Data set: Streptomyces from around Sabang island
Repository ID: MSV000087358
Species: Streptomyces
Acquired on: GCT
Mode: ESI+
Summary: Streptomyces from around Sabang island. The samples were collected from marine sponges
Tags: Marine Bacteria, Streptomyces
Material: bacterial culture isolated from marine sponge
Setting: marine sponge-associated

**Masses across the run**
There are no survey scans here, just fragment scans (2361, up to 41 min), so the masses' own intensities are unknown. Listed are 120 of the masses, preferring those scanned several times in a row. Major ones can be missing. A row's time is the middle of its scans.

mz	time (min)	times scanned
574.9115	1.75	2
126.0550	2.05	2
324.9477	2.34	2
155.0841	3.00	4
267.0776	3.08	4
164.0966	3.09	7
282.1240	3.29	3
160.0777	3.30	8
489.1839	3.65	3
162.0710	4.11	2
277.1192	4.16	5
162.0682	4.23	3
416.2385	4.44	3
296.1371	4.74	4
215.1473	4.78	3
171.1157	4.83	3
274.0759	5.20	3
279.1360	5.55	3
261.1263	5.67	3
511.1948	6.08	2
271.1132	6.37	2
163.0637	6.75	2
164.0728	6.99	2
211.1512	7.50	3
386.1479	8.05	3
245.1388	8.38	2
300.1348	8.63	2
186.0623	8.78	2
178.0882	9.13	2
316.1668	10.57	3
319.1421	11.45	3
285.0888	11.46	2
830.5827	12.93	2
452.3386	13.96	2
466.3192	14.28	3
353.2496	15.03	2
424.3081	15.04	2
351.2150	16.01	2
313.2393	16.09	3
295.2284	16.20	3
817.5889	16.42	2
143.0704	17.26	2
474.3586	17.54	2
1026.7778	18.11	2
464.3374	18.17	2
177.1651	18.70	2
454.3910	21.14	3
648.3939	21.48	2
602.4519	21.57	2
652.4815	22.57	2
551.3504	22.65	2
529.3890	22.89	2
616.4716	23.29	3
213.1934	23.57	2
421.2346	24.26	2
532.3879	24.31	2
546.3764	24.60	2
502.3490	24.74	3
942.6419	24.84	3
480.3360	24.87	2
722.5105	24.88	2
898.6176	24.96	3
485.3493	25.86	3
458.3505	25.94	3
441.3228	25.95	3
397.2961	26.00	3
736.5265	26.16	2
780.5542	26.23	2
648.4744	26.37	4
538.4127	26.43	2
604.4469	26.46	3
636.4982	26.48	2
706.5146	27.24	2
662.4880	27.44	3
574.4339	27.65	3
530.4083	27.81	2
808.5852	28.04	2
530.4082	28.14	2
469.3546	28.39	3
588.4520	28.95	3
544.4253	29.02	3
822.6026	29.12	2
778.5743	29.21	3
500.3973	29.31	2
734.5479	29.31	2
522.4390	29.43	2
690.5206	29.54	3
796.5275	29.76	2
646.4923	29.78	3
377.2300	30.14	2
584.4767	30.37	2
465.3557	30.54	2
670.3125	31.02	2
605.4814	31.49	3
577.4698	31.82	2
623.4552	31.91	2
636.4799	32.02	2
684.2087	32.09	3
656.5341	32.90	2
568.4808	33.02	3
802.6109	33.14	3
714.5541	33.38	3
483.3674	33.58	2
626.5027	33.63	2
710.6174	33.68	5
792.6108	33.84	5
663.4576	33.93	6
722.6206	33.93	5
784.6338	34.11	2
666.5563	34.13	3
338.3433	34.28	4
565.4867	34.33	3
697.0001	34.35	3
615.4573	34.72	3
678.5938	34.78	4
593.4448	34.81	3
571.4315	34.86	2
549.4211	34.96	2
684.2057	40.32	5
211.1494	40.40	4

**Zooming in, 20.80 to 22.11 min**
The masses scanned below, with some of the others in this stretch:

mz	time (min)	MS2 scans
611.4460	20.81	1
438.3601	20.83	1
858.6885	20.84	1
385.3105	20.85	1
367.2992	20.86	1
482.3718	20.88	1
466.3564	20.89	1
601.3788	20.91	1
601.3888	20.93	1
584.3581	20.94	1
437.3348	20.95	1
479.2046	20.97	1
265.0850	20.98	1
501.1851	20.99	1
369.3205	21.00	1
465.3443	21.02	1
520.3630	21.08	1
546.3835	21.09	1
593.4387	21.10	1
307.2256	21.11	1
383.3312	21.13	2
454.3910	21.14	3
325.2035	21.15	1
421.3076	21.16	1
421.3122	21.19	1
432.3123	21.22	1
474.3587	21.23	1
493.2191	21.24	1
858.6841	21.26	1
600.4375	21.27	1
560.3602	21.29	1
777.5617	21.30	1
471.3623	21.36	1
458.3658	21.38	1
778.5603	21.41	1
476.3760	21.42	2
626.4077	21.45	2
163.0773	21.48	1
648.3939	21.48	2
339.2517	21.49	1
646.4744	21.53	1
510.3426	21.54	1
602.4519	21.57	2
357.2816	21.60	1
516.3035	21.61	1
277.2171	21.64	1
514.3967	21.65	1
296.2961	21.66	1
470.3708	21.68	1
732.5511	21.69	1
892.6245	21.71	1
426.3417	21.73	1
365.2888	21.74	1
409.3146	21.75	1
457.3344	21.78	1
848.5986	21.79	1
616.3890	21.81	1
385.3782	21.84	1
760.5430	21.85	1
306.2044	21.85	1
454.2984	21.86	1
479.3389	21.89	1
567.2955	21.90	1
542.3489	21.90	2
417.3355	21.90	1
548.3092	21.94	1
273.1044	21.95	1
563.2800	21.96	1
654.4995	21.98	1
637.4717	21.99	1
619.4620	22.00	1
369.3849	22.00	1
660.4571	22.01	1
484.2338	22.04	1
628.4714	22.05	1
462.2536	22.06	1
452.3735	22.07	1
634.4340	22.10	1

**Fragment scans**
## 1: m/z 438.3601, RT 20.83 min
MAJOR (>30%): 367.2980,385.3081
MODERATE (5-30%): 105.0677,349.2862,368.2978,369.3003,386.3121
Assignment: Ion formula C26H48NO4+; adduct and structure open. Confidence 0.98.
Peaks: 367.2980 C26H39O+ | 368.2978 C25H38NO+

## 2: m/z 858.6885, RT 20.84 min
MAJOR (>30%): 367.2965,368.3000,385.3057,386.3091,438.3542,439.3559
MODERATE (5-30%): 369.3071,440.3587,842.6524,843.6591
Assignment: Ion formula C52H92NO8+; adduct and structure open. Another ion of the same compound would help confirm this.

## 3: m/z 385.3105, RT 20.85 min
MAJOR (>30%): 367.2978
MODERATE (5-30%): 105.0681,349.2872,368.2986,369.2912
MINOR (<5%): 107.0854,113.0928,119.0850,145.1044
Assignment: Precursor loses H2O to 367.2978. Tentative formulas, best first: C26H41O2+, score 0.81; C21H41N2O4+, score 0.16. Assuming C26H41O2+: assigned product ions: 367.2978 C26H39O+, 119.0850 C9H11+, 107.0854 C8H11+.

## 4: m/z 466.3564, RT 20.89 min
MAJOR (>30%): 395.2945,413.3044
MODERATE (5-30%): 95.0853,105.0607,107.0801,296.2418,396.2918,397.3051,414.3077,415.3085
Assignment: Tentative composition C27H48NO5+. Confidence 0.85.
Peaks: 95.0853 C7H11+ | 395.2945 C27H39O2+ | 396.2918 C26H38NO2+ | 413.3044 C27H41O3+ (loss of 2 H2O + NH3)

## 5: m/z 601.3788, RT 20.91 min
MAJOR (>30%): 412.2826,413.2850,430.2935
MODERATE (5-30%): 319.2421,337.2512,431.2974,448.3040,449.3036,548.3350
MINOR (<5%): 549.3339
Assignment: Tentative formulas, best first: C36H49N4O4+, score 0.16.

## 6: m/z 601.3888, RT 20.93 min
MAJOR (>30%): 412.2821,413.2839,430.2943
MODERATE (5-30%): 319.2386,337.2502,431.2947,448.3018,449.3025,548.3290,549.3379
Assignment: Likely formula C34H49NO7 ([M+NH4]+, ion C34H53N2O7+). Confidence 0.97.
Peaks: 319.2386 C19H31N2O2+ | 337.2502 C19H33N2O3+ | 412.2821 C23H40O6+• | 430.2943 C26H40NO4+ | 448.3018 C30H40O3+• | 549.3379 C33H45N2O5+
Structure candidates for C34H49NO7 [M+NH4]+, most likely first: CC(CCC(=O)NCC(=O)O)C1CCC2C3C(O)CC4CC(OC(=O)Cc5ccccc5)CCC4(C)C3CC(O)C12C (in silico), p=0.09 | CC(CCC(=O)NCC(=O)O)C1CCC2C3C(O)CC4CC(O)CCC4(C)C3CC(OC(=O)Cc3ccccc3)C12C (in silico), p=0.05 | something else, p=0.86

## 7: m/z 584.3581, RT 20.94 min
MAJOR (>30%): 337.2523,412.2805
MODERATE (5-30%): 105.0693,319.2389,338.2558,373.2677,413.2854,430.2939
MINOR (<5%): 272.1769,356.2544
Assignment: Appears at about the same time as scan 6, and together they fit one molecule, C34H49NO7, as [M+NH4]+ there and [M+H]+ here. The ion is then C34H50NO7+.
Peaks: 105.0693 C8H9+ | 337.2523 C24H33O+ | 412.2805 C23H40O6+•

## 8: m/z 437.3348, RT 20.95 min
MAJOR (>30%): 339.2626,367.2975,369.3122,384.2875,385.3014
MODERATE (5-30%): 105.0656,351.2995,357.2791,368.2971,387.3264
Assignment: By mass alone: 105.0656 C3H9N2O2+.

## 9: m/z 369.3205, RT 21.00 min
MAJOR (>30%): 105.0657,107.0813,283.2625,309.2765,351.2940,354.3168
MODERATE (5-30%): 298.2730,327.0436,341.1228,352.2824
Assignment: By mass alone: 107.0813 C3H11N2O2+, 105.0657 C3H9N2O2+.

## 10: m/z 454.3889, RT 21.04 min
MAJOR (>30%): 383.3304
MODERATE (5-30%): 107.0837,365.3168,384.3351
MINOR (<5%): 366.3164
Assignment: Tentative formulas, best first: C27H52NO4+, score 0.17.

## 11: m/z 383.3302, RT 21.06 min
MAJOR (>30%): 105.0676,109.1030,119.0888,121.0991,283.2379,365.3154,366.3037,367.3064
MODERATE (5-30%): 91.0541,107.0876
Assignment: Precursor loses NH3 to 366.3037. By mass alone: 91.0541 C7H7+.

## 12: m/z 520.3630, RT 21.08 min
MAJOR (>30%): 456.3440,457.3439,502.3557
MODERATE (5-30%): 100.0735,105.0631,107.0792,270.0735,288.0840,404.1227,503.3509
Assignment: Precursor loses CH2O2 + H2O to 456.3440.

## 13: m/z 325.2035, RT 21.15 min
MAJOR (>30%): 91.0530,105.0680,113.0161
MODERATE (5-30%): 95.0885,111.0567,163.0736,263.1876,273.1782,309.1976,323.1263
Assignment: By mass alone: 111.0567 C5H7N2O+.

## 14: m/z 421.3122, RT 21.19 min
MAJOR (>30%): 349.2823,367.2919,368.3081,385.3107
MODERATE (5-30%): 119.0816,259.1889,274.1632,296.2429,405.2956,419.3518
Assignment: By mass alone: 119.0816 C4H11N2O2+.

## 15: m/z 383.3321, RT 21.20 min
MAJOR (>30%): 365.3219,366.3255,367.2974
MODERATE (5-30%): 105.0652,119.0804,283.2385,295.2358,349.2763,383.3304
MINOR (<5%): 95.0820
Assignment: Tentative composition C27H43O+.

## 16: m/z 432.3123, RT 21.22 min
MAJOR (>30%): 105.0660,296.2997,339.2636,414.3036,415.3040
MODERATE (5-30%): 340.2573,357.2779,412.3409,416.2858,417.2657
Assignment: Precursor loses C2H5NO2 to 357.2779.

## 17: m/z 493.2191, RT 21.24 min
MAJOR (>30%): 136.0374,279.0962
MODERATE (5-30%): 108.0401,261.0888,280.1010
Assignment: Likely formula C24H32N2O9 ([M+H]+, ion C24H33N2O9+). Confidence 0.91.
Peaks: 261.0888 C13H13N2O4+

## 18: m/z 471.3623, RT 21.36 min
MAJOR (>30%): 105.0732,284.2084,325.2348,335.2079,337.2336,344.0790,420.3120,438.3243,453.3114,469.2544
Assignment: No confident match or formula.

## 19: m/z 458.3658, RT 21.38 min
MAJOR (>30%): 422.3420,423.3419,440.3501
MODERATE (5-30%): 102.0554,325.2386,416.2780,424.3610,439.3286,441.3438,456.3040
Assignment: Likely formula C29H47NO3 ([M+H]+, ion C29H48NO3+).

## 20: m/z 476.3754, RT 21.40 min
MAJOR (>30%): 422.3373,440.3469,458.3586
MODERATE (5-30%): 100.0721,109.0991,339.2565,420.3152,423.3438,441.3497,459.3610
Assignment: Ion formula C29H50NO4+; adduct and structure open.

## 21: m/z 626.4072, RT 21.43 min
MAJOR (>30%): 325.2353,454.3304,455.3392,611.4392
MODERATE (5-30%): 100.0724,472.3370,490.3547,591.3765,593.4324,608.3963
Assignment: Precursor loses H2O to 608.3963.

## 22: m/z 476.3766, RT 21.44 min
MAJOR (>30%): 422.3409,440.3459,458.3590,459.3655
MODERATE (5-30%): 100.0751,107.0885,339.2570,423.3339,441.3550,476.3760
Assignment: Ion formula C29H50NO4+; adduct and structure open.

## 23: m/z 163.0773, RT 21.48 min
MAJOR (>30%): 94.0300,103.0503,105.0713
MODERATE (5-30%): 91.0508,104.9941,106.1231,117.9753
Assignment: Likely formula C10H10O2 ([M+H]+, ion C10H11O2+). Much of the strong signal is not assigned to this ion.

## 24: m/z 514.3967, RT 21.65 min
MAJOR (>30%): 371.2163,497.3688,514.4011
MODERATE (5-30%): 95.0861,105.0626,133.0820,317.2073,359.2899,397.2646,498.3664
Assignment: Precursor loses NH3 to 497.3688. By mass alone: 95.0861 C7H11+.

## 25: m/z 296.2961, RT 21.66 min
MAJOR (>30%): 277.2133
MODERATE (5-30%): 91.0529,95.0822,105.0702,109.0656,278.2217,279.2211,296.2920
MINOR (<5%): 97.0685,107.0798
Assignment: Unknown.

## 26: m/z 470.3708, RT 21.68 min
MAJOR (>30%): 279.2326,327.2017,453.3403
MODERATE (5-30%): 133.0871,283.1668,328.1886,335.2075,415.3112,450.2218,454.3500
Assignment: Tentative composition C23H52NO8+. This spectrum alone may not be enough to confirm it.

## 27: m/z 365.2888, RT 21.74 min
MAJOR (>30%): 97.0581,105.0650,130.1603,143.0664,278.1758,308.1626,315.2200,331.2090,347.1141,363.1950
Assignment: By mass alone: 130.1603 C8H20N+, 105.0650 C3H9N2O2+.

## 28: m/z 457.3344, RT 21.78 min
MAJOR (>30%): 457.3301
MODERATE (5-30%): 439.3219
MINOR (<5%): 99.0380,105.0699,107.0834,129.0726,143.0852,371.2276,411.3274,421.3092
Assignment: Ion formula C29H45O4+; adduct and structure open. Confidence 0.94.
Peaks: 105.0699 C8H9+ | 143.0852 C11H11+ | 411.3274 C28H43O2+ (loss of CH2O2) | 421.3092 C29H41O2+ (loss of 2 H2O) | 439.3219 C29H43O3+ (loss of H2O) | 457.3301 precursor

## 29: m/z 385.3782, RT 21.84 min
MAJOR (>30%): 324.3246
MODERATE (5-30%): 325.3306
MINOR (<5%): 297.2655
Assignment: Tentative formulas, best first: C23H49N2O2+, score 0.11.

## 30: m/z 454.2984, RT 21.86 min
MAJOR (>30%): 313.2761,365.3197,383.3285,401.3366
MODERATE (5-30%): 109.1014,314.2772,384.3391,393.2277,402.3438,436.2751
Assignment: Tentative composition C28H40NO4+. Much of the strong signal is not assigned to this ion.

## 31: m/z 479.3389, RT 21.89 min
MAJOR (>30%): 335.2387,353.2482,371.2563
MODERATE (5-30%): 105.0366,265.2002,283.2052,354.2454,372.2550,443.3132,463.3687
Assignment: Tentative composition C28H47O6+. Much of the strong signal is not assigned to this ion.

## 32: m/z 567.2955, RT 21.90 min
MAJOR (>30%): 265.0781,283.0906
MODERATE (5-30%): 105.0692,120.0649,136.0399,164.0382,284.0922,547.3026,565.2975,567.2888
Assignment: Tentative composition C28H43N2O10+. Confidence 0.84.
Peaks: 105.0692 C8H9+ | 120.0649 C4H10NO3+ | 136.0399 C7H6NO2+ | 567.2888 precursor

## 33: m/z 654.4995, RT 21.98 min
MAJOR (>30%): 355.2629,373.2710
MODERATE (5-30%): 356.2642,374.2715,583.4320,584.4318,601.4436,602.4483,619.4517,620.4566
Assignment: Tentative composition C37H68NO8+. Confidence 0.58.
Peaks: 355.2629 C24H35O2+ | 584.4318 C36H58NO5+ | 601.4436 C37H61O6+ (loss of 2 H2O + NH3) | 620.4566 C36H62NO7+

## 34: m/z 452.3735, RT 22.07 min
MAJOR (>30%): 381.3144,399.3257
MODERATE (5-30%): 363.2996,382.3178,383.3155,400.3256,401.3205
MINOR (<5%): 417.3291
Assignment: Tentative composition C27H50NO4+. Confidence 0.66.
Peaks: 381.3144 C27H41O+ | 383.3155 C23H43O4+ (loss of C4H7N) | 399.3257 C27H43O2+ (loss of 2 H2O + NH3)
Structure candidates for C27H46O4 [M+NH4]+, most likely first: 7alpha,12alpha,24-trihydroxy-5beta-cholestan-3-one, CC(C)C(O)CCC(C)C1CCC2C3C(O)CC4CC(=O)CCC4(C)C3CC(O)C12C, p=0.04 | 5alpha-Cholest-25-ene-3alpha,7alpha,12alpha,26-tetrol, CC(=CO)CCCC(C)C1CCC2C3C(O)CC4CC(O)CCC4(C)C3CC(O)C12C, p=0.04 | 3alpha,12alpha,25-Trihydroxy-5beta-cholestan-7-one, CC(CCCC(C)(C)O)C1CCC2C3C(=O)CC4CC(O)CCC4(C)C3CC(O)C12C, p=0.03 | something else, p=0.89

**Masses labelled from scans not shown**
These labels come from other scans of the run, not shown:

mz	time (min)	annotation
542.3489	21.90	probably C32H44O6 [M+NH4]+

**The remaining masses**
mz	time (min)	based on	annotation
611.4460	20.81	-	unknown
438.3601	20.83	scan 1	C26H48NO4+
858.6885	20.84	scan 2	probably C52H92NO8+
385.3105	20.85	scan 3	unknown
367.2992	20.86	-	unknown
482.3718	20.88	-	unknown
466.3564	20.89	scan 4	tentatively C27H48NO5+
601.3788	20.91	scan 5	unknown
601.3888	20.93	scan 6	probably C34H49NO7 [M+NH4]+
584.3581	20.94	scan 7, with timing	probably [M+H]+ of the molecule that gives 601.3888 (C34H49NO7)
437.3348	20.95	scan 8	unknown
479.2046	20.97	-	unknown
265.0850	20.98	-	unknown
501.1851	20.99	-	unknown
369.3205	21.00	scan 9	unknown
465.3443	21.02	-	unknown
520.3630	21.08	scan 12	unknown
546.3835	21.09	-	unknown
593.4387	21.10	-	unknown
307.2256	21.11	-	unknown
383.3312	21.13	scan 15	tentatively C27H43O+
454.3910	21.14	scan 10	unknown
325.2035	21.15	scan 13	unknown
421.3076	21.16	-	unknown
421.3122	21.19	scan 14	unknown
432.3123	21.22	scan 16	unknown
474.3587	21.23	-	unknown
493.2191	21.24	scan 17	probably C24H32N2O9 [M+H]+
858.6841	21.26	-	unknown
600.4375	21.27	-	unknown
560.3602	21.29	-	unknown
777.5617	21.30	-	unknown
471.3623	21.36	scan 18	unknown
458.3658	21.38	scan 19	probably C29H47NO3 [M+H]+
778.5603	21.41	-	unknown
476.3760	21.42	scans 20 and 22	probably C29H50NO4+
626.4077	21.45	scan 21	unknown
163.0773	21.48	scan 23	probably C10H10O2 [M+H]+ (the spectrum may be mixed)
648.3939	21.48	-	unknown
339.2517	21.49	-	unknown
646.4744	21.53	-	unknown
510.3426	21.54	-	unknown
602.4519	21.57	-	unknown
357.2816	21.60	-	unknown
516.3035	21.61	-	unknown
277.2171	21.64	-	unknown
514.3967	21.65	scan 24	unknown
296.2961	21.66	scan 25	unknown
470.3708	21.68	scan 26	tentatively C23H52NO8+
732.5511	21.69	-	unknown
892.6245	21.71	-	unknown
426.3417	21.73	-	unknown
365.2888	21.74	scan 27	unknown
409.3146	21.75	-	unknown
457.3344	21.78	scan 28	C29H45O4+
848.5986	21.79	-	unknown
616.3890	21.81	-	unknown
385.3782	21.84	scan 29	unknown
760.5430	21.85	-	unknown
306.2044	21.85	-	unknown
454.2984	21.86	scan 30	tentatively C28H40NO4+ (the spectrum may be mixed)
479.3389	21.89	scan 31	tentatively C28H47O6+ (the spectrum may be mixed)
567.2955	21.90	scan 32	tentatively C28H43N2O10+
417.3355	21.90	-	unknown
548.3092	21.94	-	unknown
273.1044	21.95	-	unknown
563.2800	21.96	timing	probably [M+K]+ of the molecule that gives 542.3489 (C32H44O6)
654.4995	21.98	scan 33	tentatively C37H68NO8+
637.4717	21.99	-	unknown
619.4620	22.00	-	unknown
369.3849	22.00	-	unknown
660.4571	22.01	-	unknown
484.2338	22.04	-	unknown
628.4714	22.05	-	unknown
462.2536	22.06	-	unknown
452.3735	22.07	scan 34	tentatively C27H50NO4+
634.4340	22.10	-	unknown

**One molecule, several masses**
- At 20.93 min, 2 masses probably come from one molecule, C34H49NO7: 601.3888 [M+NH4]+ and 584.3581 [M+H]+.
- At 21.90 min, 2 masses probably come from one molecule, C32H44O6: 542.3489 [M+NH4]+ and 563.2800 [M+K]+.